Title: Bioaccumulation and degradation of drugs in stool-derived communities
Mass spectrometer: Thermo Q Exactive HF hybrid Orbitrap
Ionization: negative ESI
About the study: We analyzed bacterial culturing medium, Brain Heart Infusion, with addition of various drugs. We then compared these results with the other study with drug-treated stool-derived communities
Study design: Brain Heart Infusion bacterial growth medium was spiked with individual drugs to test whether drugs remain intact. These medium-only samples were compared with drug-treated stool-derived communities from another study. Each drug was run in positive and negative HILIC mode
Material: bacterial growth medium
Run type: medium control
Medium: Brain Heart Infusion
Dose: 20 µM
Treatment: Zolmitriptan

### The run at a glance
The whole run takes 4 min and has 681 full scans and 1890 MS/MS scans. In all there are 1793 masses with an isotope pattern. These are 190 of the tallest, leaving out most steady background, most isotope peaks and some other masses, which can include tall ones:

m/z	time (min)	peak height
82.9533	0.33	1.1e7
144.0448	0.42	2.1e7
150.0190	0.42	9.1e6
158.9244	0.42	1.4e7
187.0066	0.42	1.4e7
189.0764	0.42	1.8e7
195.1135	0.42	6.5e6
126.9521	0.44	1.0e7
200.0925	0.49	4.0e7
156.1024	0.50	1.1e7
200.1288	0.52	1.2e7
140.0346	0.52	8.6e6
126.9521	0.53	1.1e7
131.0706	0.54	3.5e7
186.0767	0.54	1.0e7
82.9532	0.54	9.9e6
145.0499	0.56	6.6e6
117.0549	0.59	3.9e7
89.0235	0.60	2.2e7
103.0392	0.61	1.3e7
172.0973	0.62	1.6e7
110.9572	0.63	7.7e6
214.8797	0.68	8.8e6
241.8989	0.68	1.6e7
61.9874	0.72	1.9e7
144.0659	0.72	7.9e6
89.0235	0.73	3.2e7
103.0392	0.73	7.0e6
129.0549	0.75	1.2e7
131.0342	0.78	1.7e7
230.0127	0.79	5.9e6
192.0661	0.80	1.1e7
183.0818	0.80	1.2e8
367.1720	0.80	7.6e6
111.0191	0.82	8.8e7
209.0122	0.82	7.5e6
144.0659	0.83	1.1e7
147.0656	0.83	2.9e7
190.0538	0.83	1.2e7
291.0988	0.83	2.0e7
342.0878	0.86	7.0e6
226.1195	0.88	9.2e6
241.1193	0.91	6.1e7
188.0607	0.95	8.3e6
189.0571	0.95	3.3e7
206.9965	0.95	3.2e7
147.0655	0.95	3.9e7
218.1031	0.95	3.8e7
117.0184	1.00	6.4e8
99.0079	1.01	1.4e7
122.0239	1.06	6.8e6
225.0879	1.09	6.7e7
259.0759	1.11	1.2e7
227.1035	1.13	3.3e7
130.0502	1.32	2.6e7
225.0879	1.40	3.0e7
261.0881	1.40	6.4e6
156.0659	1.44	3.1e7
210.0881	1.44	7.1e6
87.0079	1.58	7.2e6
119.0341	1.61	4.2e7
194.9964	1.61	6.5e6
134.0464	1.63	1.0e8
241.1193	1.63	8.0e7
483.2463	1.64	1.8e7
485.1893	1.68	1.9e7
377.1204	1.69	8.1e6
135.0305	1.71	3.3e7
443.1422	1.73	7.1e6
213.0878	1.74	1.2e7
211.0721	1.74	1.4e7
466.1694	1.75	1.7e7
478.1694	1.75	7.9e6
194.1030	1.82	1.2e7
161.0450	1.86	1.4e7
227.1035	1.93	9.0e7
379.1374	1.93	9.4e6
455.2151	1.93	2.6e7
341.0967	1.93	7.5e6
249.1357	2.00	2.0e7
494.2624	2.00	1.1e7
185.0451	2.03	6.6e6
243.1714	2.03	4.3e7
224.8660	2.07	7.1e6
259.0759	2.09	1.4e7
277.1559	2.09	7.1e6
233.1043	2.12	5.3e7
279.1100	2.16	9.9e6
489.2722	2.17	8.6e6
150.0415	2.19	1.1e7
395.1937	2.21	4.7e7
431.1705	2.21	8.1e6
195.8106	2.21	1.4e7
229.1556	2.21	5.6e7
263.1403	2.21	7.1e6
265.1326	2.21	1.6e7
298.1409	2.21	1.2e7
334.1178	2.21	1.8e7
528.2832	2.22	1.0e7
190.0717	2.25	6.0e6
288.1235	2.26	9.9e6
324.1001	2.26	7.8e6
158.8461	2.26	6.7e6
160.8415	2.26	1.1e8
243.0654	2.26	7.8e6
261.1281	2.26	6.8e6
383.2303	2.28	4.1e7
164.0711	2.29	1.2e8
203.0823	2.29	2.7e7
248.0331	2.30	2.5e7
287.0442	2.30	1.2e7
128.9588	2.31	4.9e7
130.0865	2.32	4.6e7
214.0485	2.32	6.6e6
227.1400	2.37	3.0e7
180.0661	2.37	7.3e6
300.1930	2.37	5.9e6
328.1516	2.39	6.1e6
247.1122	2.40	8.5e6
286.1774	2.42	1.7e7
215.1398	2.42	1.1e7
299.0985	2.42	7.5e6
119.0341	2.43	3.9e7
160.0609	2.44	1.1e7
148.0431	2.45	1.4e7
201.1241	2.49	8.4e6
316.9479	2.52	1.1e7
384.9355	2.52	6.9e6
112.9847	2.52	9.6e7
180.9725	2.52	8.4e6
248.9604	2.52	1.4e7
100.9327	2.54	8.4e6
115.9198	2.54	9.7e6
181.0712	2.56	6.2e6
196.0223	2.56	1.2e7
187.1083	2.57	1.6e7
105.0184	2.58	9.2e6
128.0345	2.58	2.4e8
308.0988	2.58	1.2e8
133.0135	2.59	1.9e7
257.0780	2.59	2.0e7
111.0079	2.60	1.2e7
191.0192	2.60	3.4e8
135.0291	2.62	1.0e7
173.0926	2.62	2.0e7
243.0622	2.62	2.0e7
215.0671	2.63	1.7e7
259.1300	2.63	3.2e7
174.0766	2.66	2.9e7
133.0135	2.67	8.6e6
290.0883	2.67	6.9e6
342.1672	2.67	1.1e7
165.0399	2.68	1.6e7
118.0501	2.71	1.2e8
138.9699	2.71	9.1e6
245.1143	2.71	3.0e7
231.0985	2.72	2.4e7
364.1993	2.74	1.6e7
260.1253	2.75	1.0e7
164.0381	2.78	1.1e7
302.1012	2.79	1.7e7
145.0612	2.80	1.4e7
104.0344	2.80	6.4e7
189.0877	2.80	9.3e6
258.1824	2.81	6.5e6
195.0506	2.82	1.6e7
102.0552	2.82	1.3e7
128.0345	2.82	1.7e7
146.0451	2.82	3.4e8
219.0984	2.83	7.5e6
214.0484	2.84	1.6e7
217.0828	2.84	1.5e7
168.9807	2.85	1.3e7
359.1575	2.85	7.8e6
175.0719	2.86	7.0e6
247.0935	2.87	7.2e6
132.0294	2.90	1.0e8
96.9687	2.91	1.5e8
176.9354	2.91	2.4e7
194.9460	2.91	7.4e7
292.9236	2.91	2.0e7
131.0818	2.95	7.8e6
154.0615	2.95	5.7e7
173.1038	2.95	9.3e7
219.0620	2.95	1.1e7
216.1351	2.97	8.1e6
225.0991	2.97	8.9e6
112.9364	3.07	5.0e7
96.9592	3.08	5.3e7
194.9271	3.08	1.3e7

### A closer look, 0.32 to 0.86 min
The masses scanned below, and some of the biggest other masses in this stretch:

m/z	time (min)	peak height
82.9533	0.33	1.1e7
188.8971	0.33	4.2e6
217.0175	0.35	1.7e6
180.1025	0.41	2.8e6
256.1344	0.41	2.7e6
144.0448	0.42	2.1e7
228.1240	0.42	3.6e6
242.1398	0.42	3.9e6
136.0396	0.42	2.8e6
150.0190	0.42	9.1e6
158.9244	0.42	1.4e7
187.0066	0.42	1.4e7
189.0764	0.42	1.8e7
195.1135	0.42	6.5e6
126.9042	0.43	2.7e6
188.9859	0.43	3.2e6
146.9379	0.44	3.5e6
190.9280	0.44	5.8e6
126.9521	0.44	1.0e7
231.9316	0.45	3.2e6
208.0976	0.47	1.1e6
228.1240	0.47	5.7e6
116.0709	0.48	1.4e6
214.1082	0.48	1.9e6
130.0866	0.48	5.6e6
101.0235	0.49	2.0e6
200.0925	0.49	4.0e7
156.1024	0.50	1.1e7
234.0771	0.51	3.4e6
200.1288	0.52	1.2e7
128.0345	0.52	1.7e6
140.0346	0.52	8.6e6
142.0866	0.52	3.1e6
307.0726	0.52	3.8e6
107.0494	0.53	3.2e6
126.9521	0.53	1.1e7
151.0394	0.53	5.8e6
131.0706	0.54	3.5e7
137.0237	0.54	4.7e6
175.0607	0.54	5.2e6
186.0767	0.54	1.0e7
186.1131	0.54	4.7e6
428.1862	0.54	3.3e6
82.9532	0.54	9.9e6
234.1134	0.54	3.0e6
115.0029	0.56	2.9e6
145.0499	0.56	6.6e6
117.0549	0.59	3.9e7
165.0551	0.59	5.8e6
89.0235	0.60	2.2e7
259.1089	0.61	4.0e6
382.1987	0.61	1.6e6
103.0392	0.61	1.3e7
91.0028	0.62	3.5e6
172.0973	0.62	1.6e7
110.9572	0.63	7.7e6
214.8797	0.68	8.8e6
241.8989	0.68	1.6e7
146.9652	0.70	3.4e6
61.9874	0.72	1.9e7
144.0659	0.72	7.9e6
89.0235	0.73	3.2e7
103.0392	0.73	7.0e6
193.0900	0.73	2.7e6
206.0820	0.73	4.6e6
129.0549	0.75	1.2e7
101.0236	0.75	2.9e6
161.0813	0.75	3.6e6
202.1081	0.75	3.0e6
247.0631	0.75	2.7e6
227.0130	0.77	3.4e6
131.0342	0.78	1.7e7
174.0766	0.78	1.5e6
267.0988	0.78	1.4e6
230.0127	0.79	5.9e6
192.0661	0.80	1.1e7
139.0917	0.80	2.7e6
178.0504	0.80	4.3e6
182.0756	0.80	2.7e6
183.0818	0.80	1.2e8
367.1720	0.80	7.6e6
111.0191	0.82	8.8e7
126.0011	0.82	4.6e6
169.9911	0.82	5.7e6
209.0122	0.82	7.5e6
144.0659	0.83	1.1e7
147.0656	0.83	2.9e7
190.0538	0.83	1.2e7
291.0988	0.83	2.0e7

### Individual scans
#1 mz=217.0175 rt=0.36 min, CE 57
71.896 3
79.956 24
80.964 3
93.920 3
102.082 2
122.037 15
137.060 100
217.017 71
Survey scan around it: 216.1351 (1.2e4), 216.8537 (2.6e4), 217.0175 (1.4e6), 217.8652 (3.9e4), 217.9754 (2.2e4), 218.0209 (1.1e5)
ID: Ion C8H9O5S-, likely [M-H]- of C8H10O5S; structure open. Estimated probability 0.87.
Possible structures for C8H10O5S [M-H]- (probability): 2-methoxy-4-methylphenol sulfate, COc1cc(C)ccc1OS(=O)(=O)O (0.39); not listed (0.61)
Annotated peaks: 217.017 = C8H9O5S- (precursor); 137.060 = C8H9O2- (loss of SO3)

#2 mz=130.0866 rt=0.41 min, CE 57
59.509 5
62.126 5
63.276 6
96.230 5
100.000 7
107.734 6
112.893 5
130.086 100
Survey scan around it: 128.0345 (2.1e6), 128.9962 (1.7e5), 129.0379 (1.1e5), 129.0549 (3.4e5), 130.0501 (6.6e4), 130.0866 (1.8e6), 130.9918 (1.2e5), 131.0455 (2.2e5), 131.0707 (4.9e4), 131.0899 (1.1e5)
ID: Tentative composition C6H12NO2-. This scan alone may not settle the call.

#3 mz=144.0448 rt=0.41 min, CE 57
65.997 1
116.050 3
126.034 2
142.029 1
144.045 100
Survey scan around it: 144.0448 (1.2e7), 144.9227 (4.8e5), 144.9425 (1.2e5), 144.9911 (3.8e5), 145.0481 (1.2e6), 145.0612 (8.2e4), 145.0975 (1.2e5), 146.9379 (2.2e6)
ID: Ion C9H6NO-, likely [M-H]- of C9H7NO; structure open. Estimated probability 1.00.
Annotated peaks: 144.045 = C9H6NO- (precursor); 116.050 = C8H6N- (loss of CO); 65.997 = C3NO- (loss of C6H6)

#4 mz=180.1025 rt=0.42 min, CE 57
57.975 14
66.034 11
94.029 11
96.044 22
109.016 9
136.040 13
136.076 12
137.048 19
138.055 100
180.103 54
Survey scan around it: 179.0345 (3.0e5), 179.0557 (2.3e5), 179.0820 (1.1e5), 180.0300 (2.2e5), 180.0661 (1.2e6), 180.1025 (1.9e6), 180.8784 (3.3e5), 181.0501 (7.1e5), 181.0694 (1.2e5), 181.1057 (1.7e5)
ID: Ion C10H14NO2-, likely [M-H]- of C10H15NO2; structure open. Estimated probability 0.91.
Annotated peaks: 180.103 = C10H14NO2- (precursor); 138.055 = C7H8NO2- (loss of C3H6); 136.076 = C8H10NO- (loss of C2H4O); 136.040 = C7H6NO2- (loss of C3H8); 96.044 = C5H6NO- (loss of C5H8O); 94.029 = C5H4NO- (loss of C5H10O); 66.034 = C4H4N-

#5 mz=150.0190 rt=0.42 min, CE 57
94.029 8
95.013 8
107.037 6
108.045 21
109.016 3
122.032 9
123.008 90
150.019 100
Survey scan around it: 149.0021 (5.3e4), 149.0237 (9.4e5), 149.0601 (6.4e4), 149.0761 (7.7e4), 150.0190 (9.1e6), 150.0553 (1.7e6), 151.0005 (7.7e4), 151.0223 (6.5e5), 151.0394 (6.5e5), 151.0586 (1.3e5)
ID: Tentative composition C7H4NO3-. Estimated probability 0.52.
Possible structures for C7H5NO3 [M-H]- (probability): N-(3,6-dioxocyclohexa-1,4-dien-1-yl)formamide, O=CNC1=CC(=O)C=CC1=O (0.07); 1,3-benzoxazole-4,7-diol, Oc1ccc(O)c2ocnc12 (0.06); O=CNC1=CC(=O)C(=O)C=C1 (in silico) (0.05); 1,3-benzoxazole-6,7-diol, Oc1ccc2ncoc2c1O (0.03); not listed (0.79)
Annotated peaks: 150.019 = C7H4NO3- (precursor); 95.013 = C5H3O2- (loss of C2HNO); 94.029 = C5H4NO- (loss of C2O2)

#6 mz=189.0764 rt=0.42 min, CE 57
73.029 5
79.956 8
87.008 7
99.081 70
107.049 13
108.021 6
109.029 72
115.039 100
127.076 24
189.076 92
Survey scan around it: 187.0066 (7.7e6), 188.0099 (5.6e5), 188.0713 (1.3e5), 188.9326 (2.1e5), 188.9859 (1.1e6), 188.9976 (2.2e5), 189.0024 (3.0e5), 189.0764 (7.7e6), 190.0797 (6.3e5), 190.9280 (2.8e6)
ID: Composition C8H13O5-; not identified further. Estimated probability 1.00.
Annotated peaks: 189.076 = C8H13O5- (precursor); 127.076 = C7H11O2- (loss of CH2O3); 115.039 = C5H7O3- (loss of C3H6O2); 109.029 = C6H5O2-; 107.049 = C7H7O-; 99.081 = C6H11O- (loss of C2H2O4); 87.008 = C3H3O3-; 73.029 = C3H5O2-

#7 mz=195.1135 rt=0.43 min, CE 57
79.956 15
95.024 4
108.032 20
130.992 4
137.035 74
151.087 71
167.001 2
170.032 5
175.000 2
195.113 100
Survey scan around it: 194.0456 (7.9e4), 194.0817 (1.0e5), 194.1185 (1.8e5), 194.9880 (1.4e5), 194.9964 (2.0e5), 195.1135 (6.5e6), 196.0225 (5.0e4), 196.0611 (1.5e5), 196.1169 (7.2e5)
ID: Ion C10H15N2O2-, likely [M-H]- of C10H16N2O2; structure open. Estimated probability 0.98.
Possible structures for C10H16N2O2 [M-H]- (probability): CC(C)Cc1ncc(C(C)O)[nH]c1=O (in silico) (0.13); CCC(C)c1ncc(C(C)O)[nH]c1=O (in silico) (0.05); CC(C)Cc1cnc(C(C)O)c(=O)[nH]1 (in silico) (0.04); not listed (0.78)
Annotated peaks: 195.113 = C10H15N2O2- (precursor); 151.087 = C8H11N2O- (loss of C2H4O); 137.035 = C6H5N2O2- (loss of C4H10); 95.024 = C4H3N2O-

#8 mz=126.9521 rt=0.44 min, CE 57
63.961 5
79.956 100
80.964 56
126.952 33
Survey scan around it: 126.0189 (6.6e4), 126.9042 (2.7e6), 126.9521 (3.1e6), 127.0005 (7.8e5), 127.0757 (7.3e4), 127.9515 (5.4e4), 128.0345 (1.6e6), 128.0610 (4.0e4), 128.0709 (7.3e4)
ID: Ion CH3O3S2-, likely [M-H]- of CH4O3S2; structure open. Estimated probability 0.99.
Possible structures for CH4O3S2 [M-H]- (probability): sulfanylmethanesulfonic acid, O=S(=O)(O)CS (0.38); sulfosulfanylmethane, CSS(=O)(=O)O (0.37); not listed (0.25)
Annotated peaks: 126.952 = CH3O3S2- (precursor); 80.964 = HO3S- (loss of CH2S)

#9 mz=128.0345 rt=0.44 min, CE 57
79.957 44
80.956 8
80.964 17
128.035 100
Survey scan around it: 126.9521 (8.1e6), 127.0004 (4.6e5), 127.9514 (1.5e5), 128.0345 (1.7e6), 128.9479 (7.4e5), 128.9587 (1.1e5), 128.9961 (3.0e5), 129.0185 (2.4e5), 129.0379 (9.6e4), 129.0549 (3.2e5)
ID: Tentative composition C5H6NO3-.

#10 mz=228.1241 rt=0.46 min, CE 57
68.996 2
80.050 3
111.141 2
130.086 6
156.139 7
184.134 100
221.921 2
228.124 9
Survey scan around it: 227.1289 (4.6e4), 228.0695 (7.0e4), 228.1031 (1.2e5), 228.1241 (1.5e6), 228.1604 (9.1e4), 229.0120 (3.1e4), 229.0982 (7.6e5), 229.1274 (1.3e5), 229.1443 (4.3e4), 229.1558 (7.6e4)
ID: Ion C11H18NO4-, likely [M-H]- of C11H19NO4; structure open. Estimated probability 0.99.
Annotated peaks: 228.124 = C11H18NO4- (precursor); 184.134 = C10H18NO2- (loss of CO2); 156.139 = C9H18NO- (loss of C2O3); 130.086 = C6H12NO2- (loss of C5H6O2)

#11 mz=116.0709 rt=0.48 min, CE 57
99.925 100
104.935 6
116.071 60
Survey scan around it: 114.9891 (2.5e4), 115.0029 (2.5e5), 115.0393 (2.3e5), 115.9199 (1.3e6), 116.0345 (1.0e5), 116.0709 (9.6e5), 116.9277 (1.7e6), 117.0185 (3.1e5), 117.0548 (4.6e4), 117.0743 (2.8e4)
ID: Composition C5H10NO2-; not identified further. This scan alone may not settle the call. The spectrum may be mixed.

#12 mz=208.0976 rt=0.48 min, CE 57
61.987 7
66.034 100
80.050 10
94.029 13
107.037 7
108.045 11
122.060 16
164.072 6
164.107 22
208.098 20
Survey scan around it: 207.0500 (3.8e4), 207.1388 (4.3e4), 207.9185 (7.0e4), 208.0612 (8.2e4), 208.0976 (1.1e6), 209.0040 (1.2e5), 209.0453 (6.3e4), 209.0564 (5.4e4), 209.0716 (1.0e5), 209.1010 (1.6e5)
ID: Ion C11H14NO3-, likely [M-H]- of C11H15NO3; structure open. Estimated probability 0.85.
Annotated peaks: 208.098 = C11H14NO3- (precursor); 164.107 = C10H14NO- (loss of CO2); 164.072 = C9H10NO2- (loss of C2H4O); 122.060 = C7H8NO- (loss of C4H6O2); 108.045 = C6H6NO-; 94.029 = C5H4NO-; 80.050 = C5H6N-; 66.034 = C4H4N-

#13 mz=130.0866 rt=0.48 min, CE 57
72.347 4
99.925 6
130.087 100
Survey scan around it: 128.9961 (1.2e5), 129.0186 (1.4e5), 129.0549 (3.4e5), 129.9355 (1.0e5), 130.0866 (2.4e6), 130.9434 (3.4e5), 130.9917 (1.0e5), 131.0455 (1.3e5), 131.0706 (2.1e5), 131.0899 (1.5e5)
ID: Tentative composition C6H12NO2-. This scan alone may not settle the call.

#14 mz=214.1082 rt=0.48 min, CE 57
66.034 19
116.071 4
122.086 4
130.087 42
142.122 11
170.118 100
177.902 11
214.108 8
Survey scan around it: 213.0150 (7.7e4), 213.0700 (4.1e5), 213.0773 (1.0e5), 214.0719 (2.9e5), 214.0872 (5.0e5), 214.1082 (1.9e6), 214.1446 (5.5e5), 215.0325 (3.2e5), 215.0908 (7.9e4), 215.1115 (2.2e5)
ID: Ion C10H16NO4-, likely [M-H]- of C10H17NO4; structure open. Estimated probability 0.96.
Possible structures for C10H17NO4 [M-H]- (probability): 4-methyl-2-(2-oxobutanoylamino)pentanoic acid, CCC(=O)C(=O)NC(CC(C)C)C(=O)O (0.24); Dihydrokainic acid, CC(C)C1CNC(C(=O)O)C1CC(=O)O (0.04); 4-methyl-2-(4-oxobutanoylamino)pentanoic acid, CC(C)CC(NC(=O)CCC=O)C(=O)O (0.04); CCC(=O)C(=O)NC(C(=O)O)C(C)CC (in silico) (0.03); not listed (0.65)
Annotated peaks: 214.108 = C10H16NO4- (precursor); 170.118 = C9H16NO2- (loss of CO2); 142.122 = C8H16NO- (loss of C2O3); 130.087 = C6H12NO2- (loss of C4H4O2); 116.071 = C5H10NO2- (loss of C5H6O2); 66.034 = C4H4N-

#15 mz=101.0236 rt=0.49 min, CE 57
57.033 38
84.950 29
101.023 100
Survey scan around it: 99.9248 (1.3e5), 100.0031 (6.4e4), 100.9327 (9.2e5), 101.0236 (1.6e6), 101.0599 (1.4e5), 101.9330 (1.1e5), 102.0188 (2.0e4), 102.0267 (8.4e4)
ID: Composition C4H5O3-; not identified further. Estimated probability 1.00.
Annotated peaks: 101.023 = C4H5O3- (precursor); 57.033 = C3H5O- (loss of CO2)

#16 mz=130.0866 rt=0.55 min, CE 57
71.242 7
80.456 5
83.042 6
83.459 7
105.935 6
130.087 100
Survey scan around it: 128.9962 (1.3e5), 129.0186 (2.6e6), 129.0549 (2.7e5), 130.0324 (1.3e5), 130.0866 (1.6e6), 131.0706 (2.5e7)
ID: Tentative composition C6H12NO2-. This scan alone may not settle the call.

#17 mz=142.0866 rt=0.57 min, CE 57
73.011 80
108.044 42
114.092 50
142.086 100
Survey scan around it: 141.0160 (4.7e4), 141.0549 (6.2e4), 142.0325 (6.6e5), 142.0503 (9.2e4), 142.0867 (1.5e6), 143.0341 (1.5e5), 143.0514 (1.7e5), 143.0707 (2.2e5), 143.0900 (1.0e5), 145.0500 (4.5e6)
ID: Tentative composition C7H12NO2-. Estimated probability 0.70.
Possible structures for C7H13NO2 [M-H]- (probability): N-(3-methylbutyl)-2-oxoacetamide, CC(C)CCNC(=O)C=O (0.13); N-formyl-3-methylpentanamide, CCC(C)CC(=O)NC=O (0.04); CCC(C)CNC(=O)C=O (in silico) (0.03); not listed (0.80)
Annotated peaks: 142.086 = C7H12NO2- (precursor); 114.092 = C6H12NO- (loss of CO); 108.044 = C6H6NO-

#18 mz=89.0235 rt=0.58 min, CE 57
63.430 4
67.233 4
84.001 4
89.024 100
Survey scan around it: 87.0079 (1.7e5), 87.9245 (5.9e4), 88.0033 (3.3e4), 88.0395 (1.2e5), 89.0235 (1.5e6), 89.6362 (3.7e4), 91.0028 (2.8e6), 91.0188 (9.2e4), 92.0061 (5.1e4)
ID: Tentative composition C3H5O3-. Possibly formed in the source.

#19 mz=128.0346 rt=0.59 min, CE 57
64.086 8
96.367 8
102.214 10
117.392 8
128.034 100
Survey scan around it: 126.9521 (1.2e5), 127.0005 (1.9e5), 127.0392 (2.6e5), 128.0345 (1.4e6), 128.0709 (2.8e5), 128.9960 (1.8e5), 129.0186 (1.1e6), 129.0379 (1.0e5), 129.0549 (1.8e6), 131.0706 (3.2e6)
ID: Tentative composition C5H6NO3-. This scan alone may not settle the call.

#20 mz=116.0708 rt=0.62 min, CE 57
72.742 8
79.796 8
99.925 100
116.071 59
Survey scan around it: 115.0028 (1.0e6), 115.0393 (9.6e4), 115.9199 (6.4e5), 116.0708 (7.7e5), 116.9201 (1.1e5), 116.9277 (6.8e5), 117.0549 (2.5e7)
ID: Composition C5H10NO2-; not identified further. This scan alone may not settle the call.

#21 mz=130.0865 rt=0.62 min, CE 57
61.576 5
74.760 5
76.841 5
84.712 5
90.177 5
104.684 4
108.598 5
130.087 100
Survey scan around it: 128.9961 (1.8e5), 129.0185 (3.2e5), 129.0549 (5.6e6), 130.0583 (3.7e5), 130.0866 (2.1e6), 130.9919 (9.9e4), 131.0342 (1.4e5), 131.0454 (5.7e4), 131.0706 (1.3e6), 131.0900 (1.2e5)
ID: Composition C6H12NO2-; not identified further. This scan alone may not settle the call.

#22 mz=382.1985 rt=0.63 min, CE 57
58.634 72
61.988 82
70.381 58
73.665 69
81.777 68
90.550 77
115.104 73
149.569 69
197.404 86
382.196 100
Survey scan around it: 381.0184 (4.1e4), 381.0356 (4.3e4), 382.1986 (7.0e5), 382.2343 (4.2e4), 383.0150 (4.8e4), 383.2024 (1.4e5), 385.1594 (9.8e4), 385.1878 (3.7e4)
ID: Composition C18H28N3O6-; not identified further. This scan alone may not settle the call. Much of the strong signal is not assigned to this ion.

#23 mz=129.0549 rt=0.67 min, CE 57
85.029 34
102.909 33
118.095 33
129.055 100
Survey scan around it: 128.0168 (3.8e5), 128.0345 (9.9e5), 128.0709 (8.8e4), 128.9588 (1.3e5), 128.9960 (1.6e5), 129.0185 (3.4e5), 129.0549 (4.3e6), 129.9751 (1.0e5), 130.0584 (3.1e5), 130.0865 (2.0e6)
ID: Tentative composition C6H9O3-.

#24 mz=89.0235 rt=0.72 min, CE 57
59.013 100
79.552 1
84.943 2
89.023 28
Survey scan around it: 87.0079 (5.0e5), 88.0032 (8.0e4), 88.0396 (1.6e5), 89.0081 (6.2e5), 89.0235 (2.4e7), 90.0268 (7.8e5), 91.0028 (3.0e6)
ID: Tentative composition C3H5O3-. Possibly formed in the source. Estimated probability 0.84.
Annotated peaks: 89.023 = C3H5O3- (precursor); 59.013 = C2H3O2- (loss of CH2O)

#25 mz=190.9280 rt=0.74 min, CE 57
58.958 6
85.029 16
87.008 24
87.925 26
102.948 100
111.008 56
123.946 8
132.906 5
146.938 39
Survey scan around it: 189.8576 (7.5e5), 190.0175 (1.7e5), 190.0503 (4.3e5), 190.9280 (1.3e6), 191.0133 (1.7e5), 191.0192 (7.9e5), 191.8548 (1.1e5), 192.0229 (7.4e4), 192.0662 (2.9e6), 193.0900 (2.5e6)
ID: Reads as inorganic or metal-containing ion. Estimated probability 0.80.

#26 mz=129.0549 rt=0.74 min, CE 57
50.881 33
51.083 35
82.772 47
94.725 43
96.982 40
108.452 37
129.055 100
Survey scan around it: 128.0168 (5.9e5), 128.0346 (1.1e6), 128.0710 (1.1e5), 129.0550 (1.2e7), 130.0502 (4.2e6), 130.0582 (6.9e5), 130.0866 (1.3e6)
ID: Tentative composition C6H9O3-. This scan alone may not settle the call. Much of the strong signal is not assigned to this ion.

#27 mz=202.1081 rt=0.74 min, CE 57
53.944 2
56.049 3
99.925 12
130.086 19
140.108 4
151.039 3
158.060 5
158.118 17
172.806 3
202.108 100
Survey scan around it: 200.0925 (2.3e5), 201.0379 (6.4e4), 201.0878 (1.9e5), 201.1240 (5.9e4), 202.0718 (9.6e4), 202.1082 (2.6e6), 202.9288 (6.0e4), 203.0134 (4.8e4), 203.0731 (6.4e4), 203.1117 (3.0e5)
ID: Ion C9H16NO4-, likely [M-H]- of C9H17NO4; structure open. Estimated probability 0.97.
Annotated peaks: 202.108 = C9H16NO4- (precursor); 158.118 = C8H16NO2- (loss of CO2); 140.108 = C8H14NO- (loss of CH2O3); 130.086 = C6H12NO2- (loss of C3H4O2); 56.049 = C3H6N-

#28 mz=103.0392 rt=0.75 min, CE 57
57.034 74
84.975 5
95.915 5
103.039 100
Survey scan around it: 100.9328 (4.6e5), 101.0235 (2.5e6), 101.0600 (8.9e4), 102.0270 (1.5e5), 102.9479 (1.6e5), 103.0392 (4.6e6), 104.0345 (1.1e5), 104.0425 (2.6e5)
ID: Composition C4H7O3-; not identified further. Estimated probability 0.92.
Annotated peaks: 103.039 = C4H7O3- (precursor); 57.034 = C3H5O- (loss of CH2O2)

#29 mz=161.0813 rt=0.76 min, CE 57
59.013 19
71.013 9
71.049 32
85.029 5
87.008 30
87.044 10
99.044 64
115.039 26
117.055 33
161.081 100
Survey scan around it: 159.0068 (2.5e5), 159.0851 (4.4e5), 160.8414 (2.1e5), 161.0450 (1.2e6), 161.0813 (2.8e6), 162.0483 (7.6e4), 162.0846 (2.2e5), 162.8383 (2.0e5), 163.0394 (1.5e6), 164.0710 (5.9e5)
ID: Composition C7H13O4-; not identified further. Estimated probability 1.00.
Annotated peaks: 161.081 = C7H13O4- (precursor); 117.055 = C5H9O3- (loss of C2H4O); 115.039 = C5H7O3- (loss of C2H6O); 99.044 = C5H7O2- (loss of C2H6O2); 87.044 = C4H7O2- (loss of C3H6O2); 87.008 = C3H3O3- (loss of C4H10O); 85.029 = C4H5O2- (loss of C3H8O2); 71.049 = C4H7O- (loss of C3H6O3); 71.013 = C3H3O2- (loss of C4H10O2); 59.013 = C2H3O2-

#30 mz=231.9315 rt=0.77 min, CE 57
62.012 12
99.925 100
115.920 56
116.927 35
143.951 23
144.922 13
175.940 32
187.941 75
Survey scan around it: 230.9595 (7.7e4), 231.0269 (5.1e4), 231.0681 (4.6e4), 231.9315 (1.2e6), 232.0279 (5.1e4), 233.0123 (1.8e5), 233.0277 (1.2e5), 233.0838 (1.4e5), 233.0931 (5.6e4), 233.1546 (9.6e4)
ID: Reads as inorganic or metal-containing ion. Estimated probability 0.80.

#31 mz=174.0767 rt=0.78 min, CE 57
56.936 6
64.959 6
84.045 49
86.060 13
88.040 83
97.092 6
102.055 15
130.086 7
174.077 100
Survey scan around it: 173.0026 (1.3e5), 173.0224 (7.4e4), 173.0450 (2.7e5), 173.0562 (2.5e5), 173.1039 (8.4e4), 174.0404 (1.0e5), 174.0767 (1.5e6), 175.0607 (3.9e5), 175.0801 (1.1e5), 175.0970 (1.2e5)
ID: Composition C7H12NO4-; not identified further. Estimated probability 1.00.
Annotated peaks: 174.077 = C7H12NO4- (precursor); 130.086 = C6H12NO2- (loss of CO2); 102.055 = C4H8NO2- (loss of C3H4O2); 88.040 = C3H6NO2- (loss of C4H6O2); 86.060 = C4H8NO- (loss of C3H4O3); 84.045 = C4H6NO- (loss of C3H6O3)

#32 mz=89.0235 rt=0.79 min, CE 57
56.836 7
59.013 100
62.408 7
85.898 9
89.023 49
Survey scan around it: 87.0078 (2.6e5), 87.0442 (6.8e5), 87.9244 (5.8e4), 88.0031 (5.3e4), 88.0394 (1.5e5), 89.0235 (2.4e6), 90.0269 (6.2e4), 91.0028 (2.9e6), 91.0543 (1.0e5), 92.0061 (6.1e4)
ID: Tentative composition C3H5O3-. Possibly formed in the source. Estimated probability 0.84.
Annotated peaks: 89.023 = C3H5O3- (precursor); 59.013 = C2H3O2- (loss of CH2O)

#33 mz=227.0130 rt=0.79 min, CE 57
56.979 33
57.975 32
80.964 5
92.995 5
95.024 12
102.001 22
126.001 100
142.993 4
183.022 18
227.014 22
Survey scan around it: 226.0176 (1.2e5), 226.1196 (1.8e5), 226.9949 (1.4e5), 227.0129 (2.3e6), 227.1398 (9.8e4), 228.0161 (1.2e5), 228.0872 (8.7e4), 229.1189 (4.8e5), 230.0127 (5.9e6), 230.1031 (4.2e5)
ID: Ion C8H7N2O4S-, likely [M-H]- of C8H8N2O4S; structure open. Estimated probability 0.96.
Annotated peaks: 227.014 = C8H7N2O4S- (precursor); 183.022 = C7H7N2O2S- (loss of CO2); 126.001 = C5H4NOS-; 102.001 = C3H4NOS-; 95.024 = C4H3N2O-; 80.964 = HO3S-; 57.975 = CNS-; 56.979 = C2HS-

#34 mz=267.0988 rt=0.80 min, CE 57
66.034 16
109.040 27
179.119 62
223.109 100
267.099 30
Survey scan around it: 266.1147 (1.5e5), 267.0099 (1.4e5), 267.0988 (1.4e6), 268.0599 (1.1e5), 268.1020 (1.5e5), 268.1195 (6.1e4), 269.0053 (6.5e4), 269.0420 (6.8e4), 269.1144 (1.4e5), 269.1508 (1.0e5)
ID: Composition C12H15N2O5-; not identified further. Estimated probability 0.93. Class: Carboxylic acids and derivatives.
Annotated peaks: 267.099 = C12H15N2O5- (precursor); 223.109 = C11H15N2O3- (loss of CO2); 179.119 = C10H15N2O- (loss of C2O4); 109.040 = C5H5N2O-; 66.034 = C4H4N-

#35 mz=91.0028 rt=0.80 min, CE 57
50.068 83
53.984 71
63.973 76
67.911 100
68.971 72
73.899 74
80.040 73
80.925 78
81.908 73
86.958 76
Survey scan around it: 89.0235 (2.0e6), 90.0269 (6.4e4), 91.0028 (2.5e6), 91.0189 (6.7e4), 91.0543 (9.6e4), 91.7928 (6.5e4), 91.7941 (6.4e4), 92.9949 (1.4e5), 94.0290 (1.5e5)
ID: Reads as inorganic or metal-containing ion. Estimated probability 0.65.

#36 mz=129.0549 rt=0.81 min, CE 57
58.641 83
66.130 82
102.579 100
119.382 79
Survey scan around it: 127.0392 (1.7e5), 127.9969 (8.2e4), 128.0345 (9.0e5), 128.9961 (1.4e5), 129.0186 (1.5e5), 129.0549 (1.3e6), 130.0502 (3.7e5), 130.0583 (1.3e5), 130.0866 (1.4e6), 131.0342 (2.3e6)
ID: Tentative composition C6H9O3-. This scan alone may not settle the call. Much of the strong signal is not assigned to this ion.

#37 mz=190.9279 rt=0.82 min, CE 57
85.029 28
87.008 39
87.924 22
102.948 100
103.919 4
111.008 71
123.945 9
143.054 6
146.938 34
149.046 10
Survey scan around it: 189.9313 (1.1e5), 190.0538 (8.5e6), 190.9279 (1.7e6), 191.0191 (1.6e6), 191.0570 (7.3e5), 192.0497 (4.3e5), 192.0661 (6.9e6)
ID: Reads as inorganic or metal-containing ion. Estimated probability 0.80. The spectrum may be mixed.

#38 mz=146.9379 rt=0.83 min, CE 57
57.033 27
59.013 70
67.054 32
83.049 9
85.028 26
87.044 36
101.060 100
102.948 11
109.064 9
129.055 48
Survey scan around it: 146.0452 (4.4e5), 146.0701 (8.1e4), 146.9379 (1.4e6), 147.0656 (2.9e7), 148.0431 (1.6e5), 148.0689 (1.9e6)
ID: Reads as inorganic or metal-containing ion. This scan alone may not settle the call. Estimated probability 0.78. The spectrum may be mixed.

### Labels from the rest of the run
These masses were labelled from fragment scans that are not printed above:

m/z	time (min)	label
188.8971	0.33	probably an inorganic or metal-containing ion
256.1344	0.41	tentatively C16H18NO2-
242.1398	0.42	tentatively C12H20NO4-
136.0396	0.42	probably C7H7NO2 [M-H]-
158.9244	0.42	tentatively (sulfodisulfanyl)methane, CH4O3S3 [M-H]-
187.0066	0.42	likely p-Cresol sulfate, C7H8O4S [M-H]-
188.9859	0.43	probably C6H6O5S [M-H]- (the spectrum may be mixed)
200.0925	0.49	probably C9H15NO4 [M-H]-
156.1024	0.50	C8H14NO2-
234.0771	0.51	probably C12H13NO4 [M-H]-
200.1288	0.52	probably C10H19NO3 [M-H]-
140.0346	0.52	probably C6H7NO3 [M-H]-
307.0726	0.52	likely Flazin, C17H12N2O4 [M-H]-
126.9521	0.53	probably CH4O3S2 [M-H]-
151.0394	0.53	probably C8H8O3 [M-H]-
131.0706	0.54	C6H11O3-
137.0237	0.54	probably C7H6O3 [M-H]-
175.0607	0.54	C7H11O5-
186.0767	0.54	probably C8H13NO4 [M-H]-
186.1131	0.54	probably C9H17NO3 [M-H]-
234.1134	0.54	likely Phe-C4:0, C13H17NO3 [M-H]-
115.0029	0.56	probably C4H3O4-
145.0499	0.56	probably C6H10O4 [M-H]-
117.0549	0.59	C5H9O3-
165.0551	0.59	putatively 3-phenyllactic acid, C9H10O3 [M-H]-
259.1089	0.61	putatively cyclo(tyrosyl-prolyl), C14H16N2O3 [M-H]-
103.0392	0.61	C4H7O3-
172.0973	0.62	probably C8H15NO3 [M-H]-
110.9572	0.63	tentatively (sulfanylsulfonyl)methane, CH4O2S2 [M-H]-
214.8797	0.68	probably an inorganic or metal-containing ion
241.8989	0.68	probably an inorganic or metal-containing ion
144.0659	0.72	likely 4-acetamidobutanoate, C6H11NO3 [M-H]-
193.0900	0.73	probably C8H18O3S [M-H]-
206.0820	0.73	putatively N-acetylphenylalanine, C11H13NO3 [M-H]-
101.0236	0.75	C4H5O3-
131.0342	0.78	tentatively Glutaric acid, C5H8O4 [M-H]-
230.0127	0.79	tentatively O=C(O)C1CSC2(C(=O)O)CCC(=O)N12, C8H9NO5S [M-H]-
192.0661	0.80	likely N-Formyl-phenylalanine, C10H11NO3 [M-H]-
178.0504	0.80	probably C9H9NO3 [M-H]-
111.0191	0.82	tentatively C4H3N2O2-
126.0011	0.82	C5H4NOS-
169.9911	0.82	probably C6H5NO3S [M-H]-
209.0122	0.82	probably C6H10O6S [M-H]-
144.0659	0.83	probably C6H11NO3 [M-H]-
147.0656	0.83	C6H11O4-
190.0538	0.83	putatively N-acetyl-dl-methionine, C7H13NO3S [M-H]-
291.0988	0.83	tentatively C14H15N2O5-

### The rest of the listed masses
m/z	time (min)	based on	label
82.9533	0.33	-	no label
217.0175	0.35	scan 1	probably C8H10O5S [M-H]-
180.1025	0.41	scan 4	probably C10H15NO2 [M-H]-
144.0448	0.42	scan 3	probably C9H7NO [M-H]-
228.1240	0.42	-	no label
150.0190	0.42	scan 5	tentatively C7H4NO3-
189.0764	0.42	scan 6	C8H13O5-
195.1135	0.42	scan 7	probably C10H16N2O2 [M-H]-
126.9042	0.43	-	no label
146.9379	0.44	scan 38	probably an inorganic or metal-containing ion
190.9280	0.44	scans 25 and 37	probably an inorganic or metal-containing ion
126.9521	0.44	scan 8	probably CH4O3S2 [M-H]-
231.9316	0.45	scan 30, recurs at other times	probably an inorganic or metal-containing ion (perhaps background, or a peak's tail)
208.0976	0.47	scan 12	probably C11H15NO3 [M-H]-
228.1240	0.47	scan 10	probably C11H19NO4 [M-H]-
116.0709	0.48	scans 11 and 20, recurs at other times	probably C5H10NO2- (the spectrum may be mixed) (perhaps background, or a peak's tail)
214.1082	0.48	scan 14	probably C10H17NO4 [M-H]-
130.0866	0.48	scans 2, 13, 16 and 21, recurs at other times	tentatively C6H12NO2- (perhaps background, or a peak's tail)
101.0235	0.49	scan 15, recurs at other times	C4H5O3- (perhaps background, or a peak's tail)
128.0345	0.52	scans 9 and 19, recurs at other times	tentatively C5H6NO3- (perhaps background, or a peak's tail)
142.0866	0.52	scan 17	tentatively C7H12NO2-
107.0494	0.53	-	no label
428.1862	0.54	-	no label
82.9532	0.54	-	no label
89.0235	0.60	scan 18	tentatively C3H5O3-
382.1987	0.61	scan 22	probably C18H28N3O6- (the spectrum may be mixed)
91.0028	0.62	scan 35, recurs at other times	probably an inorganic or metal-containing ion (perhaps background, or a peak's tail)
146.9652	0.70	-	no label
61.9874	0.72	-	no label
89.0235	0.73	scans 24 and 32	tentatively C3H5O3-
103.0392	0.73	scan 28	C4H7O3-
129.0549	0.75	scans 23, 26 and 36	tentatively C6H9O3-
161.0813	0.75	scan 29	C7H13O4-
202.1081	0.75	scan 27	probably C9H17NO4 [M-H]-
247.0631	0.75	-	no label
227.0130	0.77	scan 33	probably C8H8N2O4S [M-H]-
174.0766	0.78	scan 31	C7H12NO4-
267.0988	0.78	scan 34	C12H15N2O5-
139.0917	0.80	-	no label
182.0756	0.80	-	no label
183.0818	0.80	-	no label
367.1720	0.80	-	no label